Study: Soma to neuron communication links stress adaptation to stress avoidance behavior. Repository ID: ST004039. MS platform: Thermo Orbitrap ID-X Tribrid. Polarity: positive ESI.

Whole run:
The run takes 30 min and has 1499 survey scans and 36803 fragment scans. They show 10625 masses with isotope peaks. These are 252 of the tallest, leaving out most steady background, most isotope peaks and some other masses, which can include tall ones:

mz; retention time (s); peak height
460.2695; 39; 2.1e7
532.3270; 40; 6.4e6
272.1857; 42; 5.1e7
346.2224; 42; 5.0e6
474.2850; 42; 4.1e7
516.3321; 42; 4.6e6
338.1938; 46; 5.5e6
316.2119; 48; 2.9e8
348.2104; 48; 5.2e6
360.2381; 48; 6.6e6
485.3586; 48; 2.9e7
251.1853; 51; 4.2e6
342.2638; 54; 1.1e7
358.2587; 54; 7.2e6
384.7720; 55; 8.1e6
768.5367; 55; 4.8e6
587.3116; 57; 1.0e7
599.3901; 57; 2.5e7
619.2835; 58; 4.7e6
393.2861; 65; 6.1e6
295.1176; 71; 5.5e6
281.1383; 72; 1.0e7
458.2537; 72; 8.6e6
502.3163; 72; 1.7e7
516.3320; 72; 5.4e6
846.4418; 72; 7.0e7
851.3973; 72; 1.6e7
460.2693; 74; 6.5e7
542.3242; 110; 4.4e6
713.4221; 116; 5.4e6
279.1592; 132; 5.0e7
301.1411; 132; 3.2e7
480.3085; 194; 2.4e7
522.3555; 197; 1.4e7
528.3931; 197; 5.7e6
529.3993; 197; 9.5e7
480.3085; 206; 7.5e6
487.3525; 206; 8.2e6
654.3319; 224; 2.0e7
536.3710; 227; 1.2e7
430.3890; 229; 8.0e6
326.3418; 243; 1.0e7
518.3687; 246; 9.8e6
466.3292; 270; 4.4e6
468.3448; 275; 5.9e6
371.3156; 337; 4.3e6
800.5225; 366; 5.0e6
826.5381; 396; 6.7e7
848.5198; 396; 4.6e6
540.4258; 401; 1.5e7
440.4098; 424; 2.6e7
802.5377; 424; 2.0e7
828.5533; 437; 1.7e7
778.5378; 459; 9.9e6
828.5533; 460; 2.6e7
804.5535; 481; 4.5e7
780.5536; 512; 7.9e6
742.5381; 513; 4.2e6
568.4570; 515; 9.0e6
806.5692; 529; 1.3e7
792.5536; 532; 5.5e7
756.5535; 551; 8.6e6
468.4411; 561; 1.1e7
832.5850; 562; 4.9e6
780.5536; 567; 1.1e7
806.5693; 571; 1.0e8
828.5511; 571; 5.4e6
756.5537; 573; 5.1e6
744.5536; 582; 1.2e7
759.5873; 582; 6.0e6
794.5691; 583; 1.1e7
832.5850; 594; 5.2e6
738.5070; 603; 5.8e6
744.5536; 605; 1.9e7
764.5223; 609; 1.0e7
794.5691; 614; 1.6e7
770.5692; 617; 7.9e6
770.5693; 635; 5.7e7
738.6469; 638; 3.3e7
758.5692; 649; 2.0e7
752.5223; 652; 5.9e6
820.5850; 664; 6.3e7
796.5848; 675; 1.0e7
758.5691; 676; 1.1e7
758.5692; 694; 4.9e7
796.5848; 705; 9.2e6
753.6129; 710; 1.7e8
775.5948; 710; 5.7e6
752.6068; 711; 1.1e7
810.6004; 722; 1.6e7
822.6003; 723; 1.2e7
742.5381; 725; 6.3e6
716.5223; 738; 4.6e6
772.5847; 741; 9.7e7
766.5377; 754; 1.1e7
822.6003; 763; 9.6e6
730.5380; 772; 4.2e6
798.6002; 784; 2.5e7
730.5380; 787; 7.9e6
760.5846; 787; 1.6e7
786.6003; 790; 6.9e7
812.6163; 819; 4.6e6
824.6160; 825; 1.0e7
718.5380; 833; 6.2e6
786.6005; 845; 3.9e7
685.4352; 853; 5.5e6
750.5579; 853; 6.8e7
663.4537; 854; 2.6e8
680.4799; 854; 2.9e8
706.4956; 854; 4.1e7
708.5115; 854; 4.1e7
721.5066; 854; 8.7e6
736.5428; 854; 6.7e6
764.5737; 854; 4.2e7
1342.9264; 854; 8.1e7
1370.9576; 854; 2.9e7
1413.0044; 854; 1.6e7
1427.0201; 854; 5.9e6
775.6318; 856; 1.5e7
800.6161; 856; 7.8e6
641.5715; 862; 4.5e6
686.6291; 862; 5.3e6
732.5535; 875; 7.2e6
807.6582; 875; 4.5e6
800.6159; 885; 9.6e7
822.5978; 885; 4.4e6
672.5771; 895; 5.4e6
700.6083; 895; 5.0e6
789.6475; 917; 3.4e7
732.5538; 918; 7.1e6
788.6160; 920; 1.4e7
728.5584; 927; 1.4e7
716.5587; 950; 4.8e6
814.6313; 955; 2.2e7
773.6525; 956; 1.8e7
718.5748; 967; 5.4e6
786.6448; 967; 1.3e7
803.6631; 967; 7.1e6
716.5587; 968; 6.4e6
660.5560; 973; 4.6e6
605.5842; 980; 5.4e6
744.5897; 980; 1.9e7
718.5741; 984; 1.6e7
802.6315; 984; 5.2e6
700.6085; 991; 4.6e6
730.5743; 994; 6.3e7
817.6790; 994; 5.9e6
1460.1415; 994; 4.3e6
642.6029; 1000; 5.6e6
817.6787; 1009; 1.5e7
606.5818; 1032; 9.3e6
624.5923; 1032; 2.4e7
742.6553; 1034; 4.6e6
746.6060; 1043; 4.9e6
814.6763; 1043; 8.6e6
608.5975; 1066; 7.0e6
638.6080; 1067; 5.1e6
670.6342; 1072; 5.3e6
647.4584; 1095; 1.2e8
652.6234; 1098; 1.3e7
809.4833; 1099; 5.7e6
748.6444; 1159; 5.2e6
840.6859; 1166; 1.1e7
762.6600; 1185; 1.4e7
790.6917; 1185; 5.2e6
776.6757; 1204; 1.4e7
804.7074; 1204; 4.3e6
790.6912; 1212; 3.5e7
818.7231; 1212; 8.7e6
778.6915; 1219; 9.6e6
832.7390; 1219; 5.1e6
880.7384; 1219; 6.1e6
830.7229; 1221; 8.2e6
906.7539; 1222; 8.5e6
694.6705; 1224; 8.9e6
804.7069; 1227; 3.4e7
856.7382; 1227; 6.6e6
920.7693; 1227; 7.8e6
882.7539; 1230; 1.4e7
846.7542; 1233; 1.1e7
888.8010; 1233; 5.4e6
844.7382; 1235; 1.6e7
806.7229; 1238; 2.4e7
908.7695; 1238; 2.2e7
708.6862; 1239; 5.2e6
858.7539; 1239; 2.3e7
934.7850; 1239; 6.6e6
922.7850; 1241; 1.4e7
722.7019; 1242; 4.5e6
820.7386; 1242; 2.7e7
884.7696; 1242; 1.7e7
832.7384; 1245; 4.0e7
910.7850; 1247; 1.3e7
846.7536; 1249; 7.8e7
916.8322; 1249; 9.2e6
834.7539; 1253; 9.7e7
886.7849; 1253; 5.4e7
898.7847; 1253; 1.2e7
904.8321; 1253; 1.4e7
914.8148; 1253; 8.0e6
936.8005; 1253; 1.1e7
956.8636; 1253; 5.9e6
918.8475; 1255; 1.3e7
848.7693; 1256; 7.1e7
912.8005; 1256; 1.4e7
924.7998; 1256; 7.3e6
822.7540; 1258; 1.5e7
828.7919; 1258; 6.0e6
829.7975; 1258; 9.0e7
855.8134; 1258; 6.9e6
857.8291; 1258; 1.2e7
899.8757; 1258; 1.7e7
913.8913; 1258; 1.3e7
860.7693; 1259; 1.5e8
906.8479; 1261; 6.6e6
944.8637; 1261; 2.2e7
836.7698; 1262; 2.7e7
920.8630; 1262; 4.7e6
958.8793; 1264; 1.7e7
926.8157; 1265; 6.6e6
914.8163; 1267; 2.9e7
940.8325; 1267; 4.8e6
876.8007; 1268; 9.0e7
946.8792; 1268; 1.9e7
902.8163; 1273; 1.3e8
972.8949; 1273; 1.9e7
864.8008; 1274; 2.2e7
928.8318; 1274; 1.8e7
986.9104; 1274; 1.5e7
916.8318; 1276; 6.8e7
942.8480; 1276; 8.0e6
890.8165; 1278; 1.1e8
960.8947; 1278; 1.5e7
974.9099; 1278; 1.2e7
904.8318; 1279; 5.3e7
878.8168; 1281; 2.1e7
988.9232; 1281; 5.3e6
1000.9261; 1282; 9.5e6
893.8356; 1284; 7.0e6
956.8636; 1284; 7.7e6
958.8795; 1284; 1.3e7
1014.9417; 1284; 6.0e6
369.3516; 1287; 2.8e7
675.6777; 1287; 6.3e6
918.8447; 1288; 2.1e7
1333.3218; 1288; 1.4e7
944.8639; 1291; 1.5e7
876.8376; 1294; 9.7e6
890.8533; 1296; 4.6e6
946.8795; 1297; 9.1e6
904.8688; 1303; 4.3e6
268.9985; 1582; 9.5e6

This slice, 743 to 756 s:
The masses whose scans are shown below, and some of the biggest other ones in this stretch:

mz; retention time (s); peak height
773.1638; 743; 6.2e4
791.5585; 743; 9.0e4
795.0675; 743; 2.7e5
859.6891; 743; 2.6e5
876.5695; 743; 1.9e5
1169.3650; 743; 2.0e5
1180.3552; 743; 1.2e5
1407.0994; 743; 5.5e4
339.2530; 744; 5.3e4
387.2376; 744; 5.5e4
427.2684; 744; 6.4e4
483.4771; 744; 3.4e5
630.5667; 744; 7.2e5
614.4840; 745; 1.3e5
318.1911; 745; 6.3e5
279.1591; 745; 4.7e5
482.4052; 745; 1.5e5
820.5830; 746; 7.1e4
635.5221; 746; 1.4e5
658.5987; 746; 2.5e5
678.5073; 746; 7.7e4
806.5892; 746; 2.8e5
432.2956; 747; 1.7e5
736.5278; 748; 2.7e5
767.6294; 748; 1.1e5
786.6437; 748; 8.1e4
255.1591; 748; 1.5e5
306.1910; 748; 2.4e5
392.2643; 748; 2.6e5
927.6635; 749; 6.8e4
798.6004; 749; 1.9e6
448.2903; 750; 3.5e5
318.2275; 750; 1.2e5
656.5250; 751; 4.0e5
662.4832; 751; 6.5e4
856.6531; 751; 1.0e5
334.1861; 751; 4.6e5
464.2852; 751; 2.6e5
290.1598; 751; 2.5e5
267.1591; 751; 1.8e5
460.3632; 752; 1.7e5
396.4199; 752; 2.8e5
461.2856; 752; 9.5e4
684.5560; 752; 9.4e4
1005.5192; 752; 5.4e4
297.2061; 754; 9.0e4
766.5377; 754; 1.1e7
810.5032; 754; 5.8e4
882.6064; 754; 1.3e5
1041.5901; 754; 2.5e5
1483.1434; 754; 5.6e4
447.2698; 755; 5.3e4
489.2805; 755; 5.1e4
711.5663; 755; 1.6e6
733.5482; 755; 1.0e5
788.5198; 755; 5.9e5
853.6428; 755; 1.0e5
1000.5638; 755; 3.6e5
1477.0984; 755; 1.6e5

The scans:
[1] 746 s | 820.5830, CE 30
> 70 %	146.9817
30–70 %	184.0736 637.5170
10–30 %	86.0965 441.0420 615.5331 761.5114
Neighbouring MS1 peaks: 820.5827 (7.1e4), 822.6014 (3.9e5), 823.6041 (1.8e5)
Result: Best ion formula, uncertain: C47H83NO8P+. (p = 0.89). Likely class: Glycerophospholipids. A better scan would help confirm this.
Annotated peaks: 761.5114 C44H74O8P+; 615.5331 C40H71O4+; 184.0736 C5H15NO4P+; 86.0965 C5H12N+

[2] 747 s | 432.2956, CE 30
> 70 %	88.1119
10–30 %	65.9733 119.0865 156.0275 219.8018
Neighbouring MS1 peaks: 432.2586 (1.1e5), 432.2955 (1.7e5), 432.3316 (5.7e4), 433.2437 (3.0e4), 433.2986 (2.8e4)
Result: Best ion formula, uncertain: C22H42NO7+. A better scan would help confirm this. The spectrum may be mixed.

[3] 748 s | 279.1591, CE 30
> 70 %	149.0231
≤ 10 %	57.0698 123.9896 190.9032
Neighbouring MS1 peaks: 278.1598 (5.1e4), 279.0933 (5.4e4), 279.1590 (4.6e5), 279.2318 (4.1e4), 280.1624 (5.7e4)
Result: Ion C16H23O4+, likely [M+H]+ of C16H22O4; structure open. (p = 0.81). Likely class: Benzene and substituted derivatives.
Structure candidates for C16H22O4 [M+H]+, most likely first: Dibutyl phthalate, CCCCOC(=O)c1ccccc1C(=O)OCCCC, p=0.32; Diisobutyl phthalate, CC(C)COC(=O)c1ccccc1C(=O)OCC(C)C, p=0.16; Octyl hydrogen phthalate, CCCCCCCCOC(=O)c1ccccc1C(=O)O, p=0.04; none of these, p=0.48
Annotated peaks: 149.0231 C8H5O3+; 57.0698 C4H9+

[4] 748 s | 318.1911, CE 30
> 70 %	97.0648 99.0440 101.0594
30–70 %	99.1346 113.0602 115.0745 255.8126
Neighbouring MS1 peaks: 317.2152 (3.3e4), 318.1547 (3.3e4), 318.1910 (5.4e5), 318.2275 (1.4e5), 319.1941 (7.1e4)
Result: Best ion formula, uncertain: C15H28NO6+. (p = 0.87).
Annotated peaks: 115.0745 C6H11O2+; 113.0602 C6H9O2+; 101.0594 C5H9O2+; 99.0440 C5H7O2+; 97.0648 C6H9O+

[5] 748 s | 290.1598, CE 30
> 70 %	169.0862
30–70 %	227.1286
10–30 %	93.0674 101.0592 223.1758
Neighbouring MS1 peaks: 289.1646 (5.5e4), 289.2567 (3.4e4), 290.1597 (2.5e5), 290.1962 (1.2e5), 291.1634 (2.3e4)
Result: Ion formula C13H24NO6+; adduct and structure open. A better scan would help confirm this. (p = 0.93).
Annotated peaks: 169.0862 C9H13O3+; 101.0592 C5H9O2+

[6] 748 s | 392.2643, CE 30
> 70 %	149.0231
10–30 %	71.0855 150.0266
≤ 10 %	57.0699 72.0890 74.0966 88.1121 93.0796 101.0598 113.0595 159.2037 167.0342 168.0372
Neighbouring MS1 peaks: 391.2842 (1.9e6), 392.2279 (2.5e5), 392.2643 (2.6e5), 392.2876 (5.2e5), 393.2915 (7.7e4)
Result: By mass alone: 113.0595 C6H9O2+, 101.0598 C5H9O2+, 88.1121 C5H14N+, 71.0855 C5H11+, 57.0699 C4H9+. The spectrum may be mixed.

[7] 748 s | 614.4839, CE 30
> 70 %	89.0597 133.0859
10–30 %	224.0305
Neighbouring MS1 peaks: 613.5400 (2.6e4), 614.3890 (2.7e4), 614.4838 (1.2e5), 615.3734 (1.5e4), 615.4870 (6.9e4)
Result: Ion C31H68NO10+, likely [M+NH4]+ of C31H64O10; structure open. (p = 0.72).
Structure candidates for C31H64O10 [M+NH4]+, most likely first: CCCCCCCCCCCCCOCCOCCOCCOCCOCCOCCOCCOCCOCCO, p=0.18; none of these, p=0.82
Annotated peaks: 133.0859 C6H13O3+; 89.0597 C4H9O2+

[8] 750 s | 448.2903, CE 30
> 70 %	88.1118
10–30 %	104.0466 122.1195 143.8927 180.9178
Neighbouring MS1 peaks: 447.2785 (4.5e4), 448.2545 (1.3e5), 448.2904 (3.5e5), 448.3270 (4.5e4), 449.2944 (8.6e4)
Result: By mass alone: 88.1118 C5H14N+. Formula candidates: C22H42NO8+, score 0.31.

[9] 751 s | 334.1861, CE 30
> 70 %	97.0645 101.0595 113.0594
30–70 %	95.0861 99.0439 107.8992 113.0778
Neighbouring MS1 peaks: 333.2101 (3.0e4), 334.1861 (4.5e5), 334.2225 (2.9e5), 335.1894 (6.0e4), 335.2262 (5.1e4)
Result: Best ion formula, uncertain: C15H28NO7+. (p = 0.65).
Annotated peaks: 113.0594 C6H9O2+; 101.0595 C5H9O2+; 99.0439 C5H7O2+; 97.0645 C6H9O+; 95.0861 C7H11+

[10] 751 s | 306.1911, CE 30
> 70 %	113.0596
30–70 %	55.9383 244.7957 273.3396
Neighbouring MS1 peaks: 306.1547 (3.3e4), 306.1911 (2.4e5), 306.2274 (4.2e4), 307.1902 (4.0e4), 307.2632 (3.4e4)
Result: Ion formula C14H28NO6+; adduct and structure open. This ion alone may not settle the call. Much of the strong signal is not assigned to this ion.

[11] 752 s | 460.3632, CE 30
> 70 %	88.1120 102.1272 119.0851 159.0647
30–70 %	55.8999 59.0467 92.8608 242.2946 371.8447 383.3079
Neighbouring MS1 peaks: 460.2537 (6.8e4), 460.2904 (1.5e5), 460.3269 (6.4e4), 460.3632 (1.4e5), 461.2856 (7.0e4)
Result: Best ion formula, uncertain: C25H50NO6+. (p = 0.69) The spectrum may be mixed.
Annotated peaks: 159.0647 C7H11O4+; 119.0851 C9H11+

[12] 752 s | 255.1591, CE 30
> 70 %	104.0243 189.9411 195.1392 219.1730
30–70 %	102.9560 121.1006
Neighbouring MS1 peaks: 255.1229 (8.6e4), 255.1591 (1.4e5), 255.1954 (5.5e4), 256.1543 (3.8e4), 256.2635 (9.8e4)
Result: Best ion formula, uncertain: C14H23O4+. A better scan would help confirm this. The spectrum may be mixed.

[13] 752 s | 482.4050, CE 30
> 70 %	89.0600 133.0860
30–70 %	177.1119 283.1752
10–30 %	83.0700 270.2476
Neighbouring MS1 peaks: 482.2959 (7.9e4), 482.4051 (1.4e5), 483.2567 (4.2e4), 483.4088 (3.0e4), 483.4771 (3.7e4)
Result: Ion C25H56NO7+, likely [M+NH4]+ of C25H52O7; structure open. (p = 0.91). Likely class: Organooxygen compounds.
Structure candidates for C25H52O7 [M+NH4]+, most likely first: CCCCCCCCCCCCCOCCOCCOCCOCCOCCOCCO, p=0.28; CCCCCCCCCCCC(C)OCCOCCOCCOCCOCCOCCO (in silico), p=0.06; none of these, p=0.66
Annotated peaks: 283.1752 C12H27O7+

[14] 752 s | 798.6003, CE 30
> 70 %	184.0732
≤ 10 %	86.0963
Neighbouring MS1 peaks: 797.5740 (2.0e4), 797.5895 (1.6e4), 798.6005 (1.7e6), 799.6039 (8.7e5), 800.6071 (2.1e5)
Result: Best ion formula, uncertain: C45H85NO8P+.
Annotated peaks: 184.0732 C5H15NO4P+

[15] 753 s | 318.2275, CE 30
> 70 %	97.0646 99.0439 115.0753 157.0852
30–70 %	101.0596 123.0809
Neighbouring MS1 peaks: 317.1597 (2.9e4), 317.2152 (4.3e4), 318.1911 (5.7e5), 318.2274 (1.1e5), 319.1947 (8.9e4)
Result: Best ion formula, uncertain: C16H32NO5+. (p = 0.83) The spectrum may be mixed.
Annotated peaks: 157.0852 C8H13O3+; 123.0809 C8H11O+; 115.0753 C6H11O2+; 101.0596 C5H9O2+; 99.0439 C5H7O2+; 97.0646 C6H9O+

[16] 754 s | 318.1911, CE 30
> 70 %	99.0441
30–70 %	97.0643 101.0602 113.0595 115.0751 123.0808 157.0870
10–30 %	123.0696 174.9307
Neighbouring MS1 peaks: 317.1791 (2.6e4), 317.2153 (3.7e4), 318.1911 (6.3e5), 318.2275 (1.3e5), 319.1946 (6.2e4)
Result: Best ion formula, uncertain: C15H28NO6+. (p = 0.87).
Annotated peaks: 123.0808 C8H11O+; 115.0751 C6H11O2+; 113.0595 C6H9O2+; 101.0602 C5H9O2+; 99.0441 C5H7O2+; 97.0643 C6H9O+

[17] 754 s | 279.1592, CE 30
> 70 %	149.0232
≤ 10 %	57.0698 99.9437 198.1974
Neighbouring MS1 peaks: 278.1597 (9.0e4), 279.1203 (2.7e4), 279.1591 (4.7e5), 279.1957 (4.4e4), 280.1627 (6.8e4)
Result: Ion C16H23O4+, likely [M+H]+ of C16H22O4; structure open. (p = 0.73). Likely class: Benzene and substituted derivatives.
Structure candidates for C16H22O4 [M+H]+, most likely first: Dibutyl phthalate, CCCCOC(=O)c1ccccc1C(=O)OCCCC, p=0.26; Diisobutyl phthalate, CC(C)COC(=O)c1ccccc1C(=O)OCC(C)C, p=0.15; Octyl hydrogen phthalate, CCCCCCCCOC(=O)c1ccccc1C(=O)O, p=0.03; none of these, p=0.56
Annotated peaks: 149.0232 C8H5O3+; 57.0698 C4H9+

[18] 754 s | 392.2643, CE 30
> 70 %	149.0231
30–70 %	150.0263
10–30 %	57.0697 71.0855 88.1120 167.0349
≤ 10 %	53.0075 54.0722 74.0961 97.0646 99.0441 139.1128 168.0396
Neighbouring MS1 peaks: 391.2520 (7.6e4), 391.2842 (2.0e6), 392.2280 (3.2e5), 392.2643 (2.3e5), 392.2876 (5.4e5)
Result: By mass alone: 99.0441 C5H7O2+, 97.0646 C6H9O+, 88.1120 C5H14N+, 71.0855 C5H11+, 57.0697 C4H9+. The spectrum may be mixed.

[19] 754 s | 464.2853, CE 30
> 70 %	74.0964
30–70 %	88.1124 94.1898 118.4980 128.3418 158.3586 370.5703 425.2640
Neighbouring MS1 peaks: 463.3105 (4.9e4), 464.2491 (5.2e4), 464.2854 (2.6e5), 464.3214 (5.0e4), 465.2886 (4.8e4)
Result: Best ion formula, uncertain: C22H42NO9+. This ion alone may not settle the call. Much of the strong signal is not assigned to this ion.

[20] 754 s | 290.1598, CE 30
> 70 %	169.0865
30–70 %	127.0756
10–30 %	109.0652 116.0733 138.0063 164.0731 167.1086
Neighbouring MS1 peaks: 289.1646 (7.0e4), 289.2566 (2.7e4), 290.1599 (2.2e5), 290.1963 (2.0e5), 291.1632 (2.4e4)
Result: Ion C13H24NO6+, likely [M+NH4]+ of C13H20O6; structure open. A better scan would help confirm this. (p = 0.88) The spectrum may be mixed.
Annotated peaks: 169.0865 C9H13O3+; 127.0756 C7H11O2+; 109.0652 C7H9O+

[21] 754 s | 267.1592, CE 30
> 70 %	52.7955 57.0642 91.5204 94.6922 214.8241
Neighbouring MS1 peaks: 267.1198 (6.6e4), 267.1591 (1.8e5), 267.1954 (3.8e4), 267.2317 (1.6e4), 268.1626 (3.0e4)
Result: Ion formula C15H23O4+; adduct and structure open. A better scan would help confirm this. Much of the strong signal is not assigned to this ion.

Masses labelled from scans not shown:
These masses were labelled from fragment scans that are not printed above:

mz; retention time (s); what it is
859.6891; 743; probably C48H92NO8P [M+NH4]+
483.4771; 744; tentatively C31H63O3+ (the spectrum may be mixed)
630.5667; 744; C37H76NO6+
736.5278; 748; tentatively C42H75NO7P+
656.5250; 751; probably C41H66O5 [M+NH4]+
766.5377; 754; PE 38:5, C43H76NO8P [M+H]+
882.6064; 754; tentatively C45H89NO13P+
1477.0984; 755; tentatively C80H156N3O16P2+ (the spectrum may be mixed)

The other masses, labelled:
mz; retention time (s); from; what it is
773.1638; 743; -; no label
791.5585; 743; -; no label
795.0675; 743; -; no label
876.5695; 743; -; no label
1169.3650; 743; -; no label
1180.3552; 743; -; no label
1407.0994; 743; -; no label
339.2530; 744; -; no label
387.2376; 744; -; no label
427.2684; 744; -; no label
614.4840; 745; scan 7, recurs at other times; probably C31H64O10 [M+NH4]+ (perhaps background, or a peak's tail)
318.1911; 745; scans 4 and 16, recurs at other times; tentatively C15H28NO6+ (perhaps background, or a peak's tail)
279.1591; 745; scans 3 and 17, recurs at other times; probably C16H22O4 [M+H]+ (perhaps background, or a peak's tail)
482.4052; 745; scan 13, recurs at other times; probably C25H52O7 [M+NH4]+ (perhaps background, or a peak's tail)
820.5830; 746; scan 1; tentatively C47H83NO8P+
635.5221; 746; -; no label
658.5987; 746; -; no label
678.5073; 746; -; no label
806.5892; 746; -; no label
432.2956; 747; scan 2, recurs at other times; tentatively C22H42NO7+ (the spectrum may be mixed) (perhaps background, or a peak's tail)
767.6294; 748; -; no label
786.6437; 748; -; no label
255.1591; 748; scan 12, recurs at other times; tentatively C14H23O4+ (the spectrum may be mixed) (perhaps background, or a peak's tail)
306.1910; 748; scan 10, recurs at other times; probably C14H28NO6+ (the spectrum may be mixed) (perhaps background, or a peak's tail)
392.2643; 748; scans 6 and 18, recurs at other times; no label (perhaps background, or a peak's tail)
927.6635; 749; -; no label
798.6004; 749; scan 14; tentatively C45H85NO8P+
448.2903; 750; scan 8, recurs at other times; no label (perhaps background, or a peak's tail)
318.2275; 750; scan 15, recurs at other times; tentatively C16H32NO5+ (the spectrum may be mixed) (perhaps background, or a peak's tail)
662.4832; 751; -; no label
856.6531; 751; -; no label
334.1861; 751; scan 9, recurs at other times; tentatively C15H28NO7+ (perhaps background, or a peak's tail)
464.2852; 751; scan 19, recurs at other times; tentatively C22H42NO9+ (the spectrum may be mixed) (perhaps background, or a peak's tail)
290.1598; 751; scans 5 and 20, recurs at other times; probably C13H20O6 [M+NH4]+ (the spectrum may be mixed) (perhaps background, or a peak's tail)
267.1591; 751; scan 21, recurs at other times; probably C15H23O4+ (the spectrum may be mixed) (perhaps background, or a peak's tail)
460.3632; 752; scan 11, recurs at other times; tentatively C25H50NO6+ (the spectrum may be mixed) (perhaps background, or a peak's tail)
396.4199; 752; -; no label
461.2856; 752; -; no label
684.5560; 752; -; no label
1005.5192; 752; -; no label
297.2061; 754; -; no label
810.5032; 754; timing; probably [M+2Na-H]+ of the molecule that gives 766.5377 (PE 38:5)
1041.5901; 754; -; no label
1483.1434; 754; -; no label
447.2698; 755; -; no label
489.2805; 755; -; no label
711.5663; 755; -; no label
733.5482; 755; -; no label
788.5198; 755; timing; probably [M+Na]+ of the molecule that gives 766.5377 (PE 38:5)
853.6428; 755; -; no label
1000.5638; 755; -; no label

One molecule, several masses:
- At 754 s, 3 masses probably come from one molecule, PE 38:5 (C43H76NO8P): 766.5377 [M+H]+, 788.5198 [M+Na]+ and 810.5032 [M+2Na-H]+.